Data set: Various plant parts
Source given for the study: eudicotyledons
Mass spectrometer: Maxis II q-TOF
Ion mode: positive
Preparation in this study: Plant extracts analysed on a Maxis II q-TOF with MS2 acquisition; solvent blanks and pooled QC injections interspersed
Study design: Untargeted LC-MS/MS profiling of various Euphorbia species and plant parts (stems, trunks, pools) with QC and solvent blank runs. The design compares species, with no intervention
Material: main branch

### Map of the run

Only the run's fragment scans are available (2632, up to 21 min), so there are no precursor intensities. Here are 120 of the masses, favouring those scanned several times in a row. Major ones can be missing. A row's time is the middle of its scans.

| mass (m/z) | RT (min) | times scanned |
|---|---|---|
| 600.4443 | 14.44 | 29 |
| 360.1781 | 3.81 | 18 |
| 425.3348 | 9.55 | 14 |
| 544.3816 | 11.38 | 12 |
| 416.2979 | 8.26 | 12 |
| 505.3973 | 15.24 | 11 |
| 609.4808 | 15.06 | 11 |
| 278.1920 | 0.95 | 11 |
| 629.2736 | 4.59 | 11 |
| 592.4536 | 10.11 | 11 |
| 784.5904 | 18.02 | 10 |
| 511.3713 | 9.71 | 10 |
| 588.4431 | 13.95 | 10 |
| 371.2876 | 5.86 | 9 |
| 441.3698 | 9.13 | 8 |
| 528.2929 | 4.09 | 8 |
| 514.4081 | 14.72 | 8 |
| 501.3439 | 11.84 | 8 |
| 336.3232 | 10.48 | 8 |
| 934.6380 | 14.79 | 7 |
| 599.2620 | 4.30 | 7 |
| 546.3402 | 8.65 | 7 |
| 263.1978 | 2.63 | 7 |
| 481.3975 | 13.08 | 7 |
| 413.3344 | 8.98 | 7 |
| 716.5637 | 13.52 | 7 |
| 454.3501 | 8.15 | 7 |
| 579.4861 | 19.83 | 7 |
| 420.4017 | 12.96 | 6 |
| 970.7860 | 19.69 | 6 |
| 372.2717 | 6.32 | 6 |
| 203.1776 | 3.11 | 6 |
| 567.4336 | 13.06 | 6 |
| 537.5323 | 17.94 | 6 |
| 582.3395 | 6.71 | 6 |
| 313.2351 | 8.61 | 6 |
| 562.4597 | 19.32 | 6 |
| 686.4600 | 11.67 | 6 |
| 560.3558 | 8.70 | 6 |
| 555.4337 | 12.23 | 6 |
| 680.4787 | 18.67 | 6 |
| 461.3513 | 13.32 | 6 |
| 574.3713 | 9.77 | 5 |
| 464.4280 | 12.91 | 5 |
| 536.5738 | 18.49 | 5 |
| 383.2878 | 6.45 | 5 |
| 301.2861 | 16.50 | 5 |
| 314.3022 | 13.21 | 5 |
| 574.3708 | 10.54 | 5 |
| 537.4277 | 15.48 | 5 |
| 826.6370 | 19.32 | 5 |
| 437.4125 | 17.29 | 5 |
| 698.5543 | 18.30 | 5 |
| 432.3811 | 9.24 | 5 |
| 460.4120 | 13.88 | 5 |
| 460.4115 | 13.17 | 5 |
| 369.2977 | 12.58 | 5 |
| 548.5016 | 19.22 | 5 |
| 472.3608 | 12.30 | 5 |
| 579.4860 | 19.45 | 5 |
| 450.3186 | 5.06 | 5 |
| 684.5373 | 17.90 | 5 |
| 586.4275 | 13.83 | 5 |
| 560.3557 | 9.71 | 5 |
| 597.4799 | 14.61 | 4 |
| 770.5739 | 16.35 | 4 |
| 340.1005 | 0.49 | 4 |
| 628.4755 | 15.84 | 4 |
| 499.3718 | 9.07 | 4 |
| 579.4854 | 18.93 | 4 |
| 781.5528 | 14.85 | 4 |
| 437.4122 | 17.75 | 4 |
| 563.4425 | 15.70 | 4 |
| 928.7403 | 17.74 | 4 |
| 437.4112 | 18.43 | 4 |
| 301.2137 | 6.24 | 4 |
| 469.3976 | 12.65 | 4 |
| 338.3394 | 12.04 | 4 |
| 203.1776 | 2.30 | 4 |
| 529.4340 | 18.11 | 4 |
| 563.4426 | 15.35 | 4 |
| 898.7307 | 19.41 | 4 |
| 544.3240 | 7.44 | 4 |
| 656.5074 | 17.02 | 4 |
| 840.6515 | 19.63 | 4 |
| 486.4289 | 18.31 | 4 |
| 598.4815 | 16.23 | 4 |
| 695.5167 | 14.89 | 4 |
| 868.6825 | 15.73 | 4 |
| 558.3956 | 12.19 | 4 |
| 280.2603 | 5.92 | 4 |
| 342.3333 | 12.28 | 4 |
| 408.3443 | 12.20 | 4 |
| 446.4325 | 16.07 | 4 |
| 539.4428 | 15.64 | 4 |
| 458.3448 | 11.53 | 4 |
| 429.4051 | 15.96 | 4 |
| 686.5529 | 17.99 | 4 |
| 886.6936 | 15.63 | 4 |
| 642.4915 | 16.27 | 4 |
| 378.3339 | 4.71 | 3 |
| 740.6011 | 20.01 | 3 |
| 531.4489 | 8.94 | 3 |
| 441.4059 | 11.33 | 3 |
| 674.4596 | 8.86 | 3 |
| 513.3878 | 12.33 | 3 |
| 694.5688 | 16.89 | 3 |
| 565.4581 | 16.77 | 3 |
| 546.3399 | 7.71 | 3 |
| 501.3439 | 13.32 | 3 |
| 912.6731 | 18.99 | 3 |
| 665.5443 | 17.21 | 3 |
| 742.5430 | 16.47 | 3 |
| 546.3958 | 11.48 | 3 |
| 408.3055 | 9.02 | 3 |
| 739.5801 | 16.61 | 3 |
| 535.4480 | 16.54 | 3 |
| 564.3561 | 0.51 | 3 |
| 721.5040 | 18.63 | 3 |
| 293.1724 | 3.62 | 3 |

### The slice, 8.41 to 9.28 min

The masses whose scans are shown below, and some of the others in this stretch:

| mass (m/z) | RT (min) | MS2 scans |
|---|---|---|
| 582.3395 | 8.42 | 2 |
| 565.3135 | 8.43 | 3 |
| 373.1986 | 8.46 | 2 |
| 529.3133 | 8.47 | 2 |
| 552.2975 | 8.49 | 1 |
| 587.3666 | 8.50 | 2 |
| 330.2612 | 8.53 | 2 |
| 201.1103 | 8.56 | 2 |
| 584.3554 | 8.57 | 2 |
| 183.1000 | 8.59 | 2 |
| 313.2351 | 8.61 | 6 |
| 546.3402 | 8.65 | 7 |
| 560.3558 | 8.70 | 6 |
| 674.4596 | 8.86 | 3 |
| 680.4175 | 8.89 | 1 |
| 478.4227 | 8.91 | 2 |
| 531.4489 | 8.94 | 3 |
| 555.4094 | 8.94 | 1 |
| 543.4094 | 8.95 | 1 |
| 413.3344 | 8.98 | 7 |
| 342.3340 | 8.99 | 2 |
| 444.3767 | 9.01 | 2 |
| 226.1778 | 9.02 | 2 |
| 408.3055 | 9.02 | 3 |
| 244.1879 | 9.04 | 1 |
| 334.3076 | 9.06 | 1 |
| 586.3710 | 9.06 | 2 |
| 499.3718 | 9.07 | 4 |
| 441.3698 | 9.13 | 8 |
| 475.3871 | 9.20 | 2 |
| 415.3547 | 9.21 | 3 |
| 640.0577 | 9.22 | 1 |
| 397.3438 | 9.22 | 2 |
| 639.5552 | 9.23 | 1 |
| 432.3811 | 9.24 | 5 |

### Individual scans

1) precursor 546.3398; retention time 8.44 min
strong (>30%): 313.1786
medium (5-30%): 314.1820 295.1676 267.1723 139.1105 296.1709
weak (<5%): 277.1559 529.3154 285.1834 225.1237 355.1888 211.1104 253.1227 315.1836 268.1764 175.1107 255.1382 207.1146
Likely formula C31H44O7 ([M+NH4]+, ion C31H48NO7+).
Annotated peaks:
- 139.1105 C9H15O+
- 267.1723 C19H23O+
- 277.1559 C20H21O+
- 295.1676 C20H23O2+
- 313.1786 C20H25O3+

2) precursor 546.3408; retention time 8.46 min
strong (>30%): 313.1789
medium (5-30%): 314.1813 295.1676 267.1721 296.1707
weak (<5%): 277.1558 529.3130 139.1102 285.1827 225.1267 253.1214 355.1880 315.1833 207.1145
Likely formula C31H44O7 ([M+NH4]+, ion C31H48NO7+).
Annotated peaks:
- 139.1102 C9H15O+
- 267.1721 C19H23O+
- 277.1558 C20H21O+
- 295.1676 C20H23O2+
- 313.1789 C20H25O3+
- 529.3130 C31H45O7+ (NH3 lost)

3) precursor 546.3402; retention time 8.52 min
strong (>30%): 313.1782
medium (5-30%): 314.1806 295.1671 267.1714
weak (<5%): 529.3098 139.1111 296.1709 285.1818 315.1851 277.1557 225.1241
Likely formula C31H44O7 ([M+NH4]+, ion C31H48NO7+).
Annotated peaks:
- 267.1714 C19H23O+
- 295.1671 C20H23O2+
- 313.1782 C20H25O3+
- 529.3098 C31H45O7+ (NH3 lost)

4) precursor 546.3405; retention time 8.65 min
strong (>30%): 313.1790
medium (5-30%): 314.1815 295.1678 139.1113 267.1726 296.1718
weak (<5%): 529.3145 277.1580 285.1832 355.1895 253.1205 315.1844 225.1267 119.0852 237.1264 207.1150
Likely formula C31H44O7 ([M+NH4]+, ion C31H48NO7+). Class: Prenol lipids.
Annotated peaks:
- 139.1113 C9H15O+
- 267.1726 C19H23O+
- 295.1678 C20H23O2+
- 313.1790 C20H25O3+
- 529.3145 C31H45O7+ (NH3 lost)

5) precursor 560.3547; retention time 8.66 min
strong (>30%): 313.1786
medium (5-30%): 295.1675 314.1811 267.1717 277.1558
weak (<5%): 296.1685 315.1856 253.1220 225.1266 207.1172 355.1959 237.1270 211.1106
Tentative composition C32H50NO7+.
Annotated peaks:
- 267.1717 C19H23O+
- 277.1558 C20H21O+
- 295.1675 C20H23O2+
- 313.1786 C20H25O3+

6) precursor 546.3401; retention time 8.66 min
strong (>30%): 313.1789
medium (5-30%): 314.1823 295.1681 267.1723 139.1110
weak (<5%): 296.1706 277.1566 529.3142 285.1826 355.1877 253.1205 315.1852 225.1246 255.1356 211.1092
Likely formula C31H44O7 ([M+NH4]+, ion C31H48NO7+). Class: Prenol lipids.
Annotated peaks:
- 139.1110 C9H15O+
- 267.1723 C19H23O+
- 277.1566 C20H21O+
- 295.1681 C20H23O2+
- 313.1789 C20H25O3+
- 529.3142 C31H45O7+ (NH3 lost)

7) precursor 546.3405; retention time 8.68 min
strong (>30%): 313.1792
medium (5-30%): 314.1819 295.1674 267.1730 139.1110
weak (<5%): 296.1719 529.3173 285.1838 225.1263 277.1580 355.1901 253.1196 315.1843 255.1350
Likely formula C31H44O7 ([M+NH4]+, ion C31H48NO7+).
Annotated peaks:
- 139.1110 C9H15O+
- 267.1730 C19H23O+
- 295.1674 C20H23O2+
- 313.1792 C20H25O3+

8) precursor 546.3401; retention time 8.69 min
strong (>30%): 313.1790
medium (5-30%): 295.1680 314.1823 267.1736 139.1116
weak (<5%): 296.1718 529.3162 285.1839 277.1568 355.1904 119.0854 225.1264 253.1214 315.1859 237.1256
Likely formula C31H44O7 ([M+NH4]+, ion C31H48NO7+).
Annotated peaks:
- 139.1116 C9H15O+
- 267.1736 C19H23O+
- 295.1680 C20H23O2+
- 313.1790 C20H25O3+
- 529.3162 C31H45O7+ (NH3 lost)

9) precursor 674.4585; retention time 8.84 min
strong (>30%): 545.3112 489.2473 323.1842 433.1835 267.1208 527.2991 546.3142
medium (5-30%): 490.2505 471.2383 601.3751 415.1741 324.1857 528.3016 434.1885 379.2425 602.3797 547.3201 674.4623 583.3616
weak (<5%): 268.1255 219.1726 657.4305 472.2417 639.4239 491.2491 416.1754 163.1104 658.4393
Likely formula C39H60O8 ([M+NH4]+, ion C39H64NO8+).
Annotated peaks:
- 219.1726 C15H23O+
- 267.1208 C14H19O5+
- 323.1842 C18H27O5+
- 433.1835 C23H29O8+
- 489.2473 C27H37O8+ (C12H27N lost)
- 545.3112 C31H45O8+ (C8H19N lost)
- 601.3751 C35H53O8+ (C4H11N lost)
- 657.4305 C39H61O8+ (NH3 lost)
- 674.4623 C39H64NO8+ precursor
Chance of each structure for C39H60O8 [M+NH4]+:
- CC(C)(C)c1cc(CCC(=O)OCC(CO)(CO)COC(=O)CCc2cc(C(C)(C)C)c(O)c(C(C)(C)C)c2)cc(C(C)(C)C)c1O (0.54)
- none of these (0.46)

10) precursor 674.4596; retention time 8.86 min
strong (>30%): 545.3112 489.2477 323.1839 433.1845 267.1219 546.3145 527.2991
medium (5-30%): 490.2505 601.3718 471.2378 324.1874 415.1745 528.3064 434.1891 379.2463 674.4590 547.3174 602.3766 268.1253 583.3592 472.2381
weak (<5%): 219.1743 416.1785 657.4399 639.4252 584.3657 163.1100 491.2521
Likely formula C39H60O8 ([M+NH4]+, ion C39H64NO8+).
Annotated peaks:
- 219.1743 C15H23O+
- 267.1219 C14H19O5+
- 323.1839 C18H27O5+
- 379.2463 C22H35O5+
- 433.1845 C23H29O8+
- 489.2477 C27H37O8+ (C12H27N lost)
- 545.3112 C31H45O8+ (C8H19N lost)
- 601.3718 C35H53O8+ (C4H11N lost)
- 674.4590 C39H64NO8+ precursor
Chance of each structure for C39H60O8 [M+NH4]+:
- CC(C)(C)c1cc(CCC(=O)OCC(CO)(CO)COC(=O)CCc2cc(C(C)(C)C)c(O)c(C(C)(C)C)c2)cc(C(C)(C)C)c1O (0.54)
- none of these (0.46)

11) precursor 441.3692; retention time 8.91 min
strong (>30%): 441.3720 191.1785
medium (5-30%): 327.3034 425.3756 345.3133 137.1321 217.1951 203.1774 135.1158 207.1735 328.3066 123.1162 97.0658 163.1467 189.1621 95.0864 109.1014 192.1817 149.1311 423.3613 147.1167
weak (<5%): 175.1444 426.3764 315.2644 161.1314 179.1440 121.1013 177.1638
Ion formula C30H49O2+; adduct and structure open.
Annotated peaks:
- 95.0864 C7H11+
- 97.0658 C6H9O+
- 109.1014 C8H13+
- 121.1013 C9H13+
- 123.1162 C9H15+
- 135.1158 C10H15+
- 137.1321 C10H17+
- 147.1167 C11H15+
- 149.1311 C11H17+
- 161.1314 C12H17+
- 163.1467 C12H19+
- 177.1638 C13H21+
- 179.1440 C12H19O+
- 189.1621 C14H21+
- 191.1785 C14H23+
- 203.1774 C15H23+
- 207.1735 C14H23O+
- 217.1951 C16H25+
- 315.2644 C22H35O+ (C8H14O lost)
- 327.3034 C24H39+ (C6H10O2 lost)
- 345.3133 C24H41O+ (C6H8O lost)
- 423.3613 C30H47O+ (H2O lost)
- 441.3720 C30H49O2+ precursor

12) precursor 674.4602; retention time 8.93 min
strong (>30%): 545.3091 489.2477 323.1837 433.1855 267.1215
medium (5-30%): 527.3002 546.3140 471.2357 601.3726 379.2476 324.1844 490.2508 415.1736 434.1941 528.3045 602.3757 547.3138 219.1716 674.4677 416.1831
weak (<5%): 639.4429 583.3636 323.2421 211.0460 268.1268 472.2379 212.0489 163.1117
Likely formula C39H60O8 ([M+NH4]+, ion C39H64NO8+).
Annotated peaks:
- 219.1716 C15H23O+
- 267.1215 C14H19O5+
- 323.1837 C18H27O5+
- 379.2476 C22H35O5+
- 433.1855 C23H29O8+
- 489.2477 C27H37O8+ (C12H27N lost)
- 545.3091 C31H45O8+ (C8H19N lost)
- 601.3726 C35H53O8+ (C4H11N lost)
- 674.4677 C39H64NO8+ precursor
Chance of each structure for C39H60O8 [M+NH4]+:
- CC(C)(C)c1cc(CCC(=O)OCC(CO)(CO)COC(=O)CCc2cc(C(C)(C)C)c(O)c(C(C)(C)C)c2)cc(C(C)(C)C)c1O (0.54)
- none of these (0.46)

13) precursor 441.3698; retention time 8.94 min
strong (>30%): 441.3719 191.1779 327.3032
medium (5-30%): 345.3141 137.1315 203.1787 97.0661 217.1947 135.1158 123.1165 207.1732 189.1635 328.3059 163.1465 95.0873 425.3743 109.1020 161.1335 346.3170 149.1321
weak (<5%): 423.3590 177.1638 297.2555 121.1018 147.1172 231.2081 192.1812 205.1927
Ion formula C30H49O2+; adduct and structure open.
Annotated peaks:
- 97.0661 C6H9O+
- 109.1020 C8H13+
- 121.1018 C9H13+
- 123.1165 C9H15+
- 135.1158 C10H15+
- 137.1315 C10H17+
- 147.1172 C11H15+
- 149.1321 C11H17+
- 161.1335 C12H17+
- 163.1465 C12H19+
- 177.1638 C13H21+
- 189.1635 C14H21+
- 191.1779 C14H23+
- 203.1787 C15H23+
- 205.1927 C15H25+
- 207.1732 C14H23O+
- 217.1947 C16H25+
- 231.2081 C17H27+
- 297.2555 C22H33+ (C8H16O2 lost)
- 327.3032 C24H39+ (C6H10O2 lost)
- 345.3141 C24H41O+ (C6H8O lost)
- 423.3590 C30H47O+ (H2O lost)
- 441.3719 C30H49O2+ precursor

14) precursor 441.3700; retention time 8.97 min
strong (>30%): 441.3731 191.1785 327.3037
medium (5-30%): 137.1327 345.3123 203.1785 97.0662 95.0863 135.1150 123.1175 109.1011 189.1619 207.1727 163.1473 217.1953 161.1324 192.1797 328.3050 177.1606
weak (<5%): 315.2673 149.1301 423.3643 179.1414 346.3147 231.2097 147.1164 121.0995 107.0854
Ion formula C30H49O2+; adduct and structure open.
Annotated peaks:
- 95.0863 C7H11+
- 97.0662 C6H9O+
- 107.0854 C8H11+
- 109.1011 C8H13+
- 121.0995 C9H13+
- 123.1175 C9H15+
- 135.1150 C10H15+
- 137.1327 C10H17+
- 147.1164 C11H15+
- 161.1324 C12H17+
- 163.1473 C12H19+
- 179.1414 C12H19O+
- 189.1619 C14H21+
- 191.1785 C14H23+
- 203.1785 C15H23+
- 207.1727 C14H23O+
- 217.1953 C16H25+
- 231.2097 C17H27+
- 315.2673 C22H35O+ (C8H14O lost)
- 327.3037 C24H39+ (C6H10O2 lost)
- 345.3123 C24H41O+ (C6H8O lost)
- 423.3643 C30H47O+ (H2O lost)
- 441.3731 C30H49O2+ precursor

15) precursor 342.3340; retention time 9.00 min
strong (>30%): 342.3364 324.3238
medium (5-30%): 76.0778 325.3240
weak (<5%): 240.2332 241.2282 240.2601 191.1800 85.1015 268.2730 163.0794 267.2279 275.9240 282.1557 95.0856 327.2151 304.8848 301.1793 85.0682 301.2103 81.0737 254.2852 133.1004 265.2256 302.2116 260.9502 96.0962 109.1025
Likely formula C21H43NO2 ([M+H]+, ion C21H44NO2+).

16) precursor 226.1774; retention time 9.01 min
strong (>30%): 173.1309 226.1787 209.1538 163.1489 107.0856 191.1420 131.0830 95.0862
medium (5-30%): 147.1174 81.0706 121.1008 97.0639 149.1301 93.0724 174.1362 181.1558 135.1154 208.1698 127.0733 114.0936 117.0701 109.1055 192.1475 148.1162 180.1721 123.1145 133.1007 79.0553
Ion formula C13H24NO2+; adduct and structure open.
Annotated peaks:
- 79.0553 C6H7+ (C7H17NO2 lost)
- 81.0706 C6H9+ (C7H15NO2 lost)
- 95.0862 C7H11+ (C6H13NO2 lost)
- 97.0639 C6H9O+ (C7H15NO lost)
- 107.0856 C8H11+ (C5H13NO2 lost)
- 117.0701 C9H9+
- 121.1008 C9H13+ (C4H11NO2 lost)
- 127.0733 C7H11O2+ (C6H13N lost)
- 133.1007 C10H13+
- 135.1154 C10H15+ (C3H9NO2 lost)
- 147.1174 C11H15+
- 163.1489 C12H19+ (CH5NO2 lost)
- 173.1309 C13H17+ (2 H2O + NH3 lost)
- 191.1420 C13H19O+ (H2O + NH3 lost)
- 208.1698 C13H22NO+ (H2O lost)
- 209.1538 C13H21O2+ (NH3 lost)
- 226.1787 C13H24NO2+ precursor

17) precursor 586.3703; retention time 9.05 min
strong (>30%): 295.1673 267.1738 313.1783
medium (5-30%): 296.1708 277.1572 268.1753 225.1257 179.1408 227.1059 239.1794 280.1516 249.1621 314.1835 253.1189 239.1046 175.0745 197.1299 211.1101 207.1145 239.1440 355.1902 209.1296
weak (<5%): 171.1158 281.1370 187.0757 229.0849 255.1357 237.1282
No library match. Candidate ion formulas, none certain: C34H52NO7+, score 0.10.

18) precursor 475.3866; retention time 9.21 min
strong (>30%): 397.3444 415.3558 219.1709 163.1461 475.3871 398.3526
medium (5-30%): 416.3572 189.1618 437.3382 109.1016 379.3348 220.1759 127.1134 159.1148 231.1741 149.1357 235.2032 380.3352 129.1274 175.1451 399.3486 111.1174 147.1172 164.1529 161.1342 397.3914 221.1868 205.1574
Tentative composition C29H51N2O3+.
Annotated peaks:
- 109.1016 C8H13+
- 111.1174 C8H15+
- 127.1134 C8H15O+
- 129.1274 C8H17O+
- 147.1172 C11H15+
- 159.1148 C12H15+
- 163.1461 C12H19+
- 175.1451 C8H19N2O2+
- 189.1618 C14H21+
- 205.1574 C14H21O+
- 219.1709 C10H23N2O3+
- 221.1868 C10H25N2O3+
- 231.1741 C16H23O+
- 415.3558 C28H47O2+ (CH4N2O lost)
- 475.3871 C29H51N2O3+ precursor

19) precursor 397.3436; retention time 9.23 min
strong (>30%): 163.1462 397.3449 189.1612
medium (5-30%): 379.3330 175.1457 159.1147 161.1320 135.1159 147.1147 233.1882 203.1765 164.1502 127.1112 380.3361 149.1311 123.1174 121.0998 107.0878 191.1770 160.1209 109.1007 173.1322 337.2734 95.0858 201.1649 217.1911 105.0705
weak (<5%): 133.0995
Tentative composition C28H45O+.
Annotated peaks:
- 95.0858 C7H11+
- 105.0705 C8H9+
- 109.1007 C8H13+
- 121.0998 C9H13+
- 123.1174 C9H15+
- 127.1112 C8H15O+
- 133.0995 C10H13+
- 135.1159 C10H15+
- 147.1147 C11H15+
- 149.1311 C11H17+
- 159.1147 C12H15+
- 161.1320 C12H17+
- 163.1462 C12H19+
- 173.1322 C13H17+
- 175.1457 C13H19+
- 189.1612 C14H21+
- 191.1770 C14H23+
- 201.1649 C15H21+ (C13H24O lost)
- 233.1882 C16H25O+ (C12H20 lost)
- 379.3330 C28H43+ (H2O lost)
- 397.3449 C28H45O+ precursor

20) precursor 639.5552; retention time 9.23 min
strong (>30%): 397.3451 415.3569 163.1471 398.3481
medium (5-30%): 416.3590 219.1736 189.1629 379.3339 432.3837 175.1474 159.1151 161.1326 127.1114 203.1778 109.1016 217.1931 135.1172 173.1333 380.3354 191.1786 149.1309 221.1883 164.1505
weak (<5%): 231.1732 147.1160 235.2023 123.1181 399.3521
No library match. No formula scored well. Small ions: 135.1172 C10H15+, 109.1016 C8H13+.

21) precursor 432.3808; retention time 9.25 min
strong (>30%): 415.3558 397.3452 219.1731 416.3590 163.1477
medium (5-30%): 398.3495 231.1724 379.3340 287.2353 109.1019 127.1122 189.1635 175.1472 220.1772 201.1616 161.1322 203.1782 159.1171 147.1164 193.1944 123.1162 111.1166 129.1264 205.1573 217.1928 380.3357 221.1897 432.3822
Likely formula C28H46O2 ([M+NH4]+, ion C28H50NO2+).
Annotated peaks:
- 109.1019 C8H13+
- 111.1166 C8H15+
- 123.1162 C9H15+
- 127.1122 C8H15O+
- 129.1264 C8H17O+
- 147.1164 C11H15+
- 159.1171 C12H15+
- 161.1322 C12H17+
- 163.1477 C12H19+
- 175.1472 C13H19+
- 189.1635 C14H21+
- 193.1944 C14H25+
- 201.1616 C15H21+
- 203.1782 C15H23+
- 205.1573 C14H21O+
- 217.1928 C16H25+
- 219.1731 C15H23O+
- 221.1897 C15H25O+
- 231.1724 C16H23O+
- 287.2353 C20H31O+ (C8H19NO lost)
- 379.3340 C28H43+ (2 H2O + NH3 lost)
- 397.3452 C28H45O+ (H2O + NH3 lost)
- 415.3558 C28H47O2+ (NH3 lost)
- 432.3822 C28H50NO2+ precursor

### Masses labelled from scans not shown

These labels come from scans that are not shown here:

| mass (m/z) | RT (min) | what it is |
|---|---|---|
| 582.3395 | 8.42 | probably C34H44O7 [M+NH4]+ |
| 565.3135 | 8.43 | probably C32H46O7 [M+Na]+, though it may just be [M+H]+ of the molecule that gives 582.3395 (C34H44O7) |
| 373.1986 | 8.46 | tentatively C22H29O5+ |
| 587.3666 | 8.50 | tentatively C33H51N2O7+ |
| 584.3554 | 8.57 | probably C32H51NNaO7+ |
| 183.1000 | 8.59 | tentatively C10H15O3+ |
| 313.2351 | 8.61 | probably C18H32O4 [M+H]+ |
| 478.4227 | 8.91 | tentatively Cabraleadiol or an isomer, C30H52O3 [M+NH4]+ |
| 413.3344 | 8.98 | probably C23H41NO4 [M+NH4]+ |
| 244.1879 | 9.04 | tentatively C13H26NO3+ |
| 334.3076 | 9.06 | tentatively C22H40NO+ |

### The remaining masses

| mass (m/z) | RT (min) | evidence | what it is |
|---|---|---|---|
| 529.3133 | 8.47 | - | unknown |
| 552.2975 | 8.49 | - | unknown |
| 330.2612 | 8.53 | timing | probably [M+NH4]+ of the molecule that gives 313.2351 (C18H32O4) |
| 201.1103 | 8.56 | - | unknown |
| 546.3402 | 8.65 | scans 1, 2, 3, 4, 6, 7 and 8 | probably C31H44O7 [M+NH4]+ |
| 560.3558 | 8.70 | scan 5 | tentatively C32H50NO7+ |
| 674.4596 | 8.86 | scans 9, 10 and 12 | probably C39H60O8 [M+NH4]+ |
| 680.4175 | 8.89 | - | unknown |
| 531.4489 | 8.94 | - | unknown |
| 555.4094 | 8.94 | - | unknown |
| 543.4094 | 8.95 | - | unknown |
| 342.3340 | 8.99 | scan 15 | probably C21H43NO2 [M+H]+ |
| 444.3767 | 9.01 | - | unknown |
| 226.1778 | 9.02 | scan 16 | C13H24NO2+ |
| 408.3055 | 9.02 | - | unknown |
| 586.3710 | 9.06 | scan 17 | unknown |
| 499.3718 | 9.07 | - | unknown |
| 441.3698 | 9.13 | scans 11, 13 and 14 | C30H49O2+ |
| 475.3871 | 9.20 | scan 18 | tentatively C29H51N2O3+ |
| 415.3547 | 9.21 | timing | probably [M+H]+ of the molecule that gives 432.3811 (C28H46O2) |
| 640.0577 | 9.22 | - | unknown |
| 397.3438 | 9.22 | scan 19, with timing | probably [M+H-H2O]+ of the molecule that gives 432.3811 (C28H46O2) |
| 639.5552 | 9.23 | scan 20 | unknown |
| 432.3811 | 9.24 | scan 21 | probably C28H46O2 [M+NH4]+ |

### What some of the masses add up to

- At 8.61 min, 2 masses probably come from one molecule, C18H32O4: 313.2351 [M+H]+ and 330.2612 [M+NH4]+.
- At 9.24 min, 3 masses probably come from one molecule, C28H46O2: 432.3811 [M+NH4]+, 415.3547 [M+H]+ and 397.3438 [M+H-H2O]+.